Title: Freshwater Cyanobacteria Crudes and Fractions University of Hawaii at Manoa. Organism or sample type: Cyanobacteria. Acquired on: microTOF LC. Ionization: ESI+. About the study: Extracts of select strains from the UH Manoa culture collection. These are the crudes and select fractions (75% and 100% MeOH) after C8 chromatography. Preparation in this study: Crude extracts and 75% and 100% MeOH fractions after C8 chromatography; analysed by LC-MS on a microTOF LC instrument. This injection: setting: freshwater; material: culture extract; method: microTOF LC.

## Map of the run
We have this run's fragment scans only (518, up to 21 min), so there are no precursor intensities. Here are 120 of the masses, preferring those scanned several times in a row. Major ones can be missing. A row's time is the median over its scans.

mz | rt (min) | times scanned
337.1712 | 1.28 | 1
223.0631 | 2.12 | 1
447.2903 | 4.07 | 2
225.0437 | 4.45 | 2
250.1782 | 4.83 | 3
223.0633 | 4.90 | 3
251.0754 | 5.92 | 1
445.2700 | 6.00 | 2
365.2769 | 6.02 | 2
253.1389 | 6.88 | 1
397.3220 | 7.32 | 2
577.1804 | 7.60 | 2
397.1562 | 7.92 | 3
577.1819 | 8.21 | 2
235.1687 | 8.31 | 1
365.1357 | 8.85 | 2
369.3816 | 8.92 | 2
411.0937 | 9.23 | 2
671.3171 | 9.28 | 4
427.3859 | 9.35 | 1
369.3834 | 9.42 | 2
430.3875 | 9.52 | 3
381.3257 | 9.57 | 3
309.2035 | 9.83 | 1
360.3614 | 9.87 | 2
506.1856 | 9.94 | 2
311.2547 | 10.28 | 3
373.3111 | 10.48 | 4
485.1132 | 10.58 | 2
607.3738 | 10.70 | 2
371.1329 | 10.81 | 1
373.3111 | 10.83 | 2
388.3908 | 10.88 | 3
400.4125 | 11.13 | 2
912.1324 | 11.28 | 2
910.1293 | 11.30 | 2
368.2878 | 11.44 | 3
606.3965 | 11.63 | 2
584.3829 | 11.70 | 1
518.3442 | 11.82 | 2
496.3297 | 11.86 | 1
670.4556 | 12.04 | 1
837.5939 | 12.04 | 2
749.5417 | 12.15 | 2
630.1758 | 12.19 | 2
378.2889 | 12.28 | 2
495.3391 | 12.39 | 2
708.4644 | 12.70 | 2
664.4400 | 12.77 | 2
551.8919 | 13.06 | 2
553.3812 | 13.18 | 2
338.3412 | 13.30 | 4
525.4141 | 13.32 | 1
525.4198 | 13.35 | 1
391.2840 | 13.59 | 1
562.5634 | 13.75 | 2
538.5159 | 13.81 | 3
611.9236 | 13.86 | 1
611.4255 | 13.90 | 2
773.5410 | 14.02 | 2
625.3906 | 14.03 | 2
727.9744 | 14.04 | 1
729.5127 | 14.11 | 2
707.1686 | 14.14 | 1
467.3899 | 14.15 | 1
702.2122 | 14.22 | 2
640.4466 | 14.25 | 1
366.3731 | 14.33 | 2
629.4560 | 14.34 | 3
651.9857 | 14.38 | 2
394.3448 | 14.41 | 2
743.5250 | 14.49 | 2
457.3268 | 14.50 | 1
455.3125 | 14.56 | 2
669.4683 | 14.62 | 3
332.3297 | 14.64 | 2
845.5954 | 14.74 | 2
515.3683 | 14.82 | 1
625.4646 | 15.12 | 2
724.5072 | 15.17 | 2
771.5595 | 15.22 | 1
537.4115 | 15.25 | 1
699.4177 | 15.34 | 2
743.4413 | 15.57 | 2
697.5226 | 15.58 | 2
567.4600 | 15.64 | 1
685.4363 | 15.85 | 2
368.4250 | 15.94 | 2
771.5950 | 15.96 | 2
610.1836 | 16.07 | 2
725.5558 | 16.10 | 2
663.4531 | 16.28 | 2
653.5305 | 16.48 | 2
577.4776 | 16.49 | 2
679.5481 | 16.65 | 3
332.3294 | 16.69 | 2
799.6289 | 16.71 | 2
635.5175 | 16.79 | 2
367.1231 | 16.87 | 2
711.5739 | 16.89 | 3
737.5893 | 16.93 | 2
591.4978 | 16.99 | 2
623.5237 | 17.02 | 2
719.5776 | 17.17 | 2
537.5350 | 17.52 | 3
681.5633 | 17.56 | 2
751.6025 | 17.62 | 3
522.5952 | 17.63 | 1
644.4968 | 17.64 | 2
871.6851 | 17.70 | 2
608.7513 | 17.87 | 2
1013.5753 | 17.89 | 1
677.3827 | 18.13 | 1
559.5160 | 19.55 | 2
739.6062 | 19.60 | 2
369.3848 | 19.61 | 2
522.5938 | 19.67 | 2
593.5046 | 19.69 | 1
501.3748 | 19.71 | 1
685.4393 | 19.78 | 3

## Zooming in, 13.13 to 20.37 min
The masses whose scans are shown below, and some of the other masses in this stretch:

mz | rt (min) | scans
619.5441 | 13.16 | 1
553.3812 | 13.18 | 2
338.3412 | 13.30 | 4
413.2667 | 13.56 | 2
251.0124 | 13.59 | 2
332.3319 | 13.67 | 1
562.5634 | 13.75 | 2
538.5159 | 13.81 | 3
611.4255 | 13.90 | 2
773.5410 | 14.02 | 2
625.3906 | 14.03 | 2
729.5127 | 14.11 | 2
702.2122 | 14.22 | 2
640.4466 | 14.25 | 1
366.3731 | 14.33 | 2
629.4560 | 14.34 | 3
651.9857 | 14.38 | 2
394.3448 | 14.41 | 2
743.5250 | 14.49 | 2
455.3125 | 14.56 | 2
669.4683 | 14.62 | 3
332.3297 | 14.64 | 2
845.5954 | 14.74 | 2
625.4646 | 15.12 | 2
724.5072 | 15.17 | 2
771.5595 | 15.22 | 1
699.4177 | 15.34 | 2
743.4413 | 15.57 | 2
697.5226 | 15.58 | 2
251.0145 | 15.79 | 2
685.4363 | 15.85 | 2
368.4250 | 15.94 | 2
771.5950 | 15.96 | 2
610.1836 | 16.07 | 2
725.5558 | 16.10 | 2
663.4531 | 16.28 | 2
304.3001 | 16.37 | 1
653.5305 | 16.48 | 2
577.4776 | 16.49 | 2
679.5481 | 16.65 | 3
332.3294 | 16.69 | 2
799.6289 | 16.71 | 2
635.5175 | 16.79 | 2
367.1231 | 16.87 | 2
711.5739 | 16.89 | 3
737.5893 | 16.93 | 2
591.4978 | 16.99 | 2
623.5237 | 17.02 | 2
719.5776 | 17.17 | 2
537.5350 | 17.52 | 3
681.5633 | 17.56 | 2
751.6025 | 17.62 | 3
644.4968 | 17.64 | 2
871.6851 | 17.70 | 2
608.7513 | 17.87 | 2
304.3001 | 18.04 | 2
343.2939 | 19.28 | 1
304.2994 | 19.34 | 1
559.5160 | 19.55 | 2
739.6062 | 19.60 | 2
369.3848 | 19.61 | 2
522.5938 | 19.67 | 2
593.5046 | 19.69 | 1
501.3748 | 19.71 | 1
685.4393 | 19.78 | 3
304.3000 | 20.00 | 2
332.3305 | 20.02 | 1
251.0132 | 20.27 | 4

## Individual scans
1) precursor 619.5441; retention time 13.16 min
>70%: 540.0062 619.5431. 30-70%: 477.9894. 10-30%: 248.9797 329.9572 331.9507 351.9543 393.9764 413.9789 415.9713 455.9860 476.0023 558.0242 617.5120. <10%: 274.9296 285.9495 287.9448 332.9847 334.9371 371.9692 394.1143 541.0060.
Reads as inorganic or metal-containing ion. Confidence 0.80.

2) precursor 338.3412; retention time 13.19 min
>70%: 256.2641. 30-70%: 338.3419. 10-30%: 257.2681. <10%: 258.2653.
[M+H]+ of C22H43NO; probably N-cyclohexylhexadecanamide, CCCCCCCCCCCCCCCC(=O)NC1CCCCC1 or a near isomer. Confidence 0.72.
Fragment ions:
- 256.2641: C16H34NO+
- 338.3419: C22H44NO+ precursor

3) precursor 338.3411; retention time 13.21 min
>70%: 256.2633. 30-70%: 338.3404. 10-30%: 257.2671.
[M+H]+ of C22H43NO; probably N-cyclohexylhexadecanamide, CCCCCCCCCCCCCCCC(=O)NC1CCCCC1 or a near isomer. Confidence 0.74.
Fragment ions:
- 256.2633: C16H34NO+
- 338.3404: C22H44NO+ precursor

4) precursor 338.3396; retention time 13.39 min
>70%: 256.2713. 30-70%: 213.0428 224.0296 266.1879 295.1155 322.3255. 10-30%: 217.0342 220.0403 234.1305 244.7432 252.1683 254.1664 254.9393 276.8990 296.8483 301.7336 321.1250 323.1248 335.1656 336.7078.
Composition C22H44NO+; not identified further. This scan alone may not settle the call. Some main peaks are unassigned, so the spectrum may be mixed.

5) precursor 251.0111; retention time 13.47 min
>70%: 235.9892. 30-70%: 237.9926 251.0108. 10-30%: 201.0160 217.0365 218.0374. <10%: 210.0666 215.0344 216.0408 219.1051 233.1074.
Tentative composition C12H9Cl2N2+.

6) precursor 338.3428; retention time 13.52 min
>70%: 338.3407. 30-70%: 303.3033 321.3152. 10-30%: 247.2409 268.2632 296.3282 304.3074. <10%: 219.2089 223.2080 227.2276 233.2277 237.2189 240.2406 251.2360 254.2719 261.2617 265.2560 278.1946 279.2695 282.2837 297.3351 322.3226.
A weak lead: FA 22:1 amide, C22H43NO, [M+H]+.

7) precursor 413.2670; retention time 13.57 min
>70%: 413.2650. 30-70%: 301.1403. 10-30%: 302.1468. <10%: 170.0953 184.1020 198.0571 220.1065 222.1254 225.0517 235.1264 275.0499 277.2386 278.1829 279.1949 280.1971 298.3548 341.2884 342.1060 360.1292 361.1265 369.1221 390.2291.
Tentative composition C24H38NaO4+. Confidence 0.69.
Fragment ions:
- 279.1949: C17H27O3+
- 301.1403: C16H22NaO4+
- 413.2650: C24H38NaO4+ precursor

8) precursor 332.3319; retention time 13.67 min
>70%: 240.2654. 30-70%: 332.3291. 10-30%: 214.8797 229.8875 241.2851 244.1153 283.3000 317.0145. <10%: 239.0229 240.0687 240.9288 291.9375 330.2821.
Composition C23H42N+; not identified further. Some main peaks are unassigned, so the spectrum may be mixed.

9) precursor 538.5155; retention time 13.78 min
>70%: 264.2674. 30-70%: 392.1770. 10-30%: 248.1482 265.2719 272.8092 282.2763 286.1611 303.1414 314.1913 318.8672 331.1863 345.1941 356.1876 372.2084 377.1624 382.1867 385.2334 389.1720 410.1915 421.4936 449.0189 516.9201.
Tentative composition C34H68NO3+. This scan alone may not settle the call. Some main peaks are unassigned, so the spectrum may be mixed.

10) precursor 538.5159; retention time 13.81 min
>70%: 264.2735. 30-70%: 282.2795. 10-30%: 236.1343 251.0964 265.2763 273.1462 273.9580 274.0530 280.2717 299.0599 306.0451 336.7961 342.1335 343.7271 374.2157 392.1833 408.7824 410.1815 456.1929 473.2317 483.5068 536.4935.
Tentative composition C34H68NO3+. Some main peaks are unassigned, so the spectrum may be mixed.

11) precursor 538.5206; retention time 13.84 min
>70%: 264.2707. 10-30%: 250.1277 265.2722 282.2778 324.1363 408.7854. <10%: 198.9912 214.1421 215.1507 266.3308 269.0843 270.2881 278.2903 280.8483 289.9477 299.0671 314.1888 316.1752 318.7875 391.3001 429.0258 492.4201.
Tentative composition C34H68NO3+.

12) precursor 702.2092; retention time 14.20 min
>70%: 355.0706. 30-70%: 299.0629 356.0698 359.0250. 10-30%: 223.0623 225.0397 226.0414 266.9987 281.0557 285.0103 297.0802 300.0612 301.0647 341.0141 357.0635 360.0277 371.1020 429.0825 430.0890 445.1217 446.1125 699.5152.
Reads as siloxane background ion. Confidence 0.95.

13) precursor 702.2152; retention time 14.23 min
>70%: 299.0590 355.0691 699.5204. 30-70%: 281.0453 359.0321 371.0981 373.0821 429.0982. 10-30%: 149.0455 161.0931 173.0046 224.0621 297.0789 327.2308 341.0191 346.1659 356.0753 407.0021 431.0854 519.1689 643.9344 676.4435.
Reads as siloxane background ion. This scan alone may not settle the call. Confidence 0.93.

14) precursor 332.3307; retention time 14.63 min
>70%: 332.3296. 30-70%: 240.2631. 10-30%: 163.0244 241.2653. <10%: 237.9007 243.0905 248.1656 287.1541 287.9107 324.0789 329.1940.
Tentative composition C23H42N+.

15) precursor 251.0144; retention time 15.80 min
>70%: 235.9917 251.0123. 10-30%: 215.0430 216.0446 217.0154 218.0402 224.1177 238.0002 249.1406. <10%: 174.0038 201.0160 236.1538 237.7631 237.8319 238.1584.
Tentative composition C12H9Cl2N2+.

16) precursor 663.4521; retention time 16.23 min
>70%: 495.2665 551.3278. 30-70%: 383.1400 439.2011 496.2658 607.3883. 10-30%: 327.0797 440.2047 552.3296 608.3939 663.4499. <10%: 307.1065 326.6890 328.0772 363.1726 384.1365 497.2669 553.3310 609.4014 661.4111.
Likely Tris(2,4-di-tert-butylphenyl)phosphate, CC(C)(C)c1ccc(OP(=O)(Oc2ccc(C(C)(C)C)cc2C(C)(C)C)Oc2ccc(C(C)(C)C)cc2C(C)(C)C)c(C(C)(C)C)c1 (C42H63O4P, [M+H]+).

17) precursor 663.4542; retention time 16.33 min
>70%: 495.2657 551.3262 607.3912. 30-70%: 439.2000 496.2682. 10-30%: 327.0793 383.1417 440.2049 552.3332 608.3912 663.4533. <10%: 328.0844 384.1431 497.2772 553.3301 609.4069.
[M+H]+ of C42H63O4P; best candidate, uncertain: Tris(2,4-di-tert-butylphenyl)phosphate, CC(C)(C)c1ccc(OP(=O)(Oc2ccc(C(C)(C)C)cc2C(C)(C)C)Oc2ccc(C(C)(C)C)cc2C(C)(C)C)c(C(C)(C)C)c1.

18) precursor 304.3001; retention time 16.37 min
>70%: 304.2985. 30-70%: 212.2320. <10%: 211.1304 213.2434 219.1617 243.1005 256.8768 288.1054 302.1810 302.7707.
Tentative composition C21H38N+.

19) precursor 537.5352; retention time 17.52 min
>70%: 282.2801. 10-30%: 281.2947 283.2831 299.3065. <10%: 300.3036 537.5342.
[M+H]+ of C34H68N2O2; a weak lead is N-[2-(hexadecanoylamino)ethyl]hexadecanamide, CCCCCCCCCCCCCCCC(=O)NCCNC(=O)CCCCCCCCCCCCCCC or something close to it. Confidence 0.68. Likely class: Fatty Acyls.
Fragment ions:
- 281.2947: C18H37N2+
- 282.2801: C18H36NO+
- 299.3065: C18H39N2O+
- 537.5342: C34H69N2O2+ precursor

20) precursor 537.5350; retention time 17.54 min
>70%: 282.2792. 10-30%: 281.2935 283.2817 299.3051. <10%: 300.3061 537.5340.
[M+H]+ of C34H68N2O2; a weak lead is N-[2-(hexadecanoylamino)ethyl]hexadecanamide, CCCCCCCCCCCCCCCC(=O)NCCNC(=O)CCCCCCCCCCCCCCC or something close to it. Confidence 0.68. Likely class: Fatty Acyls.
Fragment ions:
- 282.2792: C18H36NO+
- 299.3051: C18H39N2O+
- 537.5340: C34H69N2O2+ precursor

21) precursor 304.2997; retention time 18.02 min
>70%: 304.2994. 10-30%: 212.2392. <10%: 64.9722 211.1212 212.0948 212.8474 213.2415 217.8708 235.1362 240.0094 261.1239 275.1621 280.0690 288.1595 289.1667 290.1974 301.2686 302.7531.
Tentative composition C21H38N+.

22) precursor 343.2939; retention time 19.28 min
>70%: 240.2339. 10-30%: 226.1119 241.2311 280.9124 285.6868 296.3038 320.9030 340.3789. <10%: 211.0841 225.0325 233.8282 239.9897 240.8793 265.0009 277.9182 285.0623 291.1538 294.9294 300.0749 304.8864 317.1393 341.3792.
Tentative composition C19H39N2O3+. Some main peaks are unassigned, so the spectrum may be mixed.

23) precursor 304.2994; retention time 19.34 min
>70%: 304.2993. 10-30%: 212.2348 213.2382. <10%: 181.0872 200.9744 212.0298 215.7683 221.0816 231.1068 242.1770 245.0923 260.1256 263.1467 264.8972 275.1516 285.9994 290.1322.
Tentative composition C21H38N+.

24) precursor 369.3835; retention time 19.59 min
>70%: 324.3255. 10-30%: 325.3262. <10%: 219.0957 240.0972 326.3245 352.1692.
[M+H]+ of C23H48N2O; a weak lead is Stearamidopropyl dimethylamine, CCCCCCCCCCCCCCCCCC(=O)NCCCN(C)C or something close to it. Confidence 0.52. Likely class: Fatty Acyls.
Fragment ions:
- 324.3255: C21H42NO+
Chance of each structure for C23H48N2O [M+H]+:
- Stearamidopropyl dimethylamine, CCCCCCCCCCCCCCCCCC(=O)NCCCN(C)C, p=0.46
- something else, p=0.54

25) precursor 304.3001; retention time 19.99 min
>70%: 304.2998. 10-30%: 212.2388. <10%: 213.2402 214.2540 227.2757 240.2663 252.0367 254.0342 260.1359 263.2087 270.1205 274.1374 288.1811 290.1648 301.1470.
Tentative composition C21H38N+.

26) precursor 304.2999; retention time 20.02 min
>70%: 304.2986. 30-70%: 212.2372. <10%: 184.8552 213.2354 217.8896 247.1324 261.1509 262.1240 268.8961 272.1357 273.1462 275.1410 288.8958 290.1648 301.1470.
Composition C21H38N+; not identified further. Confidence 0.94.
Fragment ions:
- 212.2372: C14H30N+
- 304.2986: C21H38N+ precursor

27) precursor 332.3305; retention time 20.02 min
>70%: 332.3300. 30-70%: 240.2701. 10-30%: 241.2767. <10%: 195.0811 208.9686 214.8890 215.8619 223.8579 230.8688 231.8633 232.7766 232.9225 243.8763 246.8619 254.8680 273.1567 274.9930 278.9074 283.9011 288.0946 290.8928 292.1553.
Tentative composition C23H42N+.

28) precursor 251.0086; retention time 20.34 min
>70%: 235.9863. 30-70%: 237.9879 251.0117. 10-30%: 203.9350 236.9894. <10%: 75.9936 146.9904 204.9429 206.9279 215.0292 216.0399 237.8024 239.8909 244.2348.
Reads as inorganic or metal-containing ion. Confidence 0.65.

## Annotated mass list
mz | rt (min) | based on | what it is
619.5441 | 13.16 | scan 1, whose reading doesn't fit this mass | no label
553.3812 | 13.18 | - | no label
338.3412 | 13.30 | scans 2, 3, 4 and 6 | likely N-cyclohexylhexadecanamide or an isomer, C22H43NO [M+H]+, usually a lab contaminant
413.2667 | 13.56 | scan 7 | tentatively C24H38NaO4+
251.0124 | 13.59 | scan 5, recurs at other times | tentatively C12H9Cl2N2+ (perhaps background, or a peak's tail)
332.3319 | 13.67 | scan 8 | probably C23H42N+ (the spectrum may be mixed)
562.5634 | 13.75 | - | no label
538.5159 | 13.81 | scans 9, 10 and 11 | tentatively C34H68NO3+ (the spectrum may be mixed)
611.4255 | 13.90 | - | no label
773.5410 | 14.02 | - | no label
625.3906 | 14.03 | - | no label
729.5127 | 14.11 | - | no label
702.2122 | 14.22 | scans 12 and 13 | probably a siloxane background ion
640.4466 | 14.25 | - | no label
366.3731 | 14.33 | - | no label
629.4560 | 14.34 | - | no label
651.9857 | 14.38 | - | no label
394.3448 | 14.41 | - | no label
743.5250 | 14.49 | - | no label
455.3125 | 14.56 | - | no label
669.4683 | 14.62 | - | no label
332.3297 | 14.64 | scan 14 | tentatively C23H42N+
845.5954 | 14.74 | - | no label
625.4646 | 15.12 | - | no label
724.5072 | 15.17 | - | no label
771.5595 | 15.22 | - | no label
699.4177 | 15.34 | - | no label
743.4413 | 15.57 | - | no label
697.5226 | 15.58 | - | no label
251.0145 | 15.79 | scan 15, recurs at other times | tentatively C12H9Cl2N2+ (perhaps background, or a peak's tail)
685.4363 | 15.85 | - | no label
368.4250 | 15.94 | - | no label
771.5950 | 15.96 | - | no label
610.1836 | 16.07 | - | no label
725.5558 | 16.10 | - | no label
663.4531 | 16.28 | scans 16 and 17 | likely Tris(2,4-di-tert-butylphenyl)phosphate, C42H63O4P [M+H]+, usually a lab contaminant
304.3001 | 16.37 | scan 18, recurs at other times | tentatively C21H38N+ (perhaps background, or a peak's tail)
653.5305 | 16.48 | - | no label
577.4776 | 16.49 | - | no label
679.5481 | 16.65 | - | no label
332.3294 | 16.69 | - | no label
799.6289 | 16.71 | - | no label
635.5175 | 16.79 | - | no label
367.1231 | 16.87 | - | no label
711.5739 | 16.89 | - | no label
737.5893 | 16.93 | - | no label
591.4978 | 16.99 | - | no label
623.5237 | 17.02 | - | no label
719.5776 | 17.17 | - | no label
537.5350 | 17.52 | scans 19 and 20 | tentatively N-[2-(hexadecanoylamino)ethyl]hexadecanamide or an isomer, C34H68N2O2 [M+H]+, usually a lab contaminant
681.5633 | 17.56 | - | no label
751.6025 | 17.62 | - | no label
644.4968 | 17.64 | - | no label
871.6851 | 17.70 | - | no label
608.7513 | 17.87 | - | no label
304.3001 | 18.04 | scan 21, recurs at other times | tentatively C21H38N+ (perhaps background, or a peak's tail)
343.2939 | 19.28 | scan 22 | tentatively C19H39N2O3+ (the spectrum may be mixed)
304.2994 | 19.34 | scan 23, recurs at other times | tentatively C21H38N+ (perhaps background, or a peak's tail)
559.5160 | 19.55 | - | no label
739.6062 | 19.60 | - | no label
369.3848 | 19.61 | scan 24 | tentatively Stearamidopropyl dimethylamine or an isomer, C23H48N2O [M+H]+, usually a lab contaminant
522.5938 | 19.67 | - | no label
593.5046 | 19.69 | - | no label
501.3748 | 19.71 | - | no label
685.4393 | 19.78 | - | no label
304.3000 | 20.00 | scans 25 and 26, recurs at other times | tentatively C21H38N+ (perhaps background, or a peak's tail)
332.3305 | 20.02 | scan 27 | tentatively C23H42N+
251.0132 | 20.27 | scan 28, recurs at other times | probably an inorganic or metal-containing ion (perhaps background, or a peak's tail)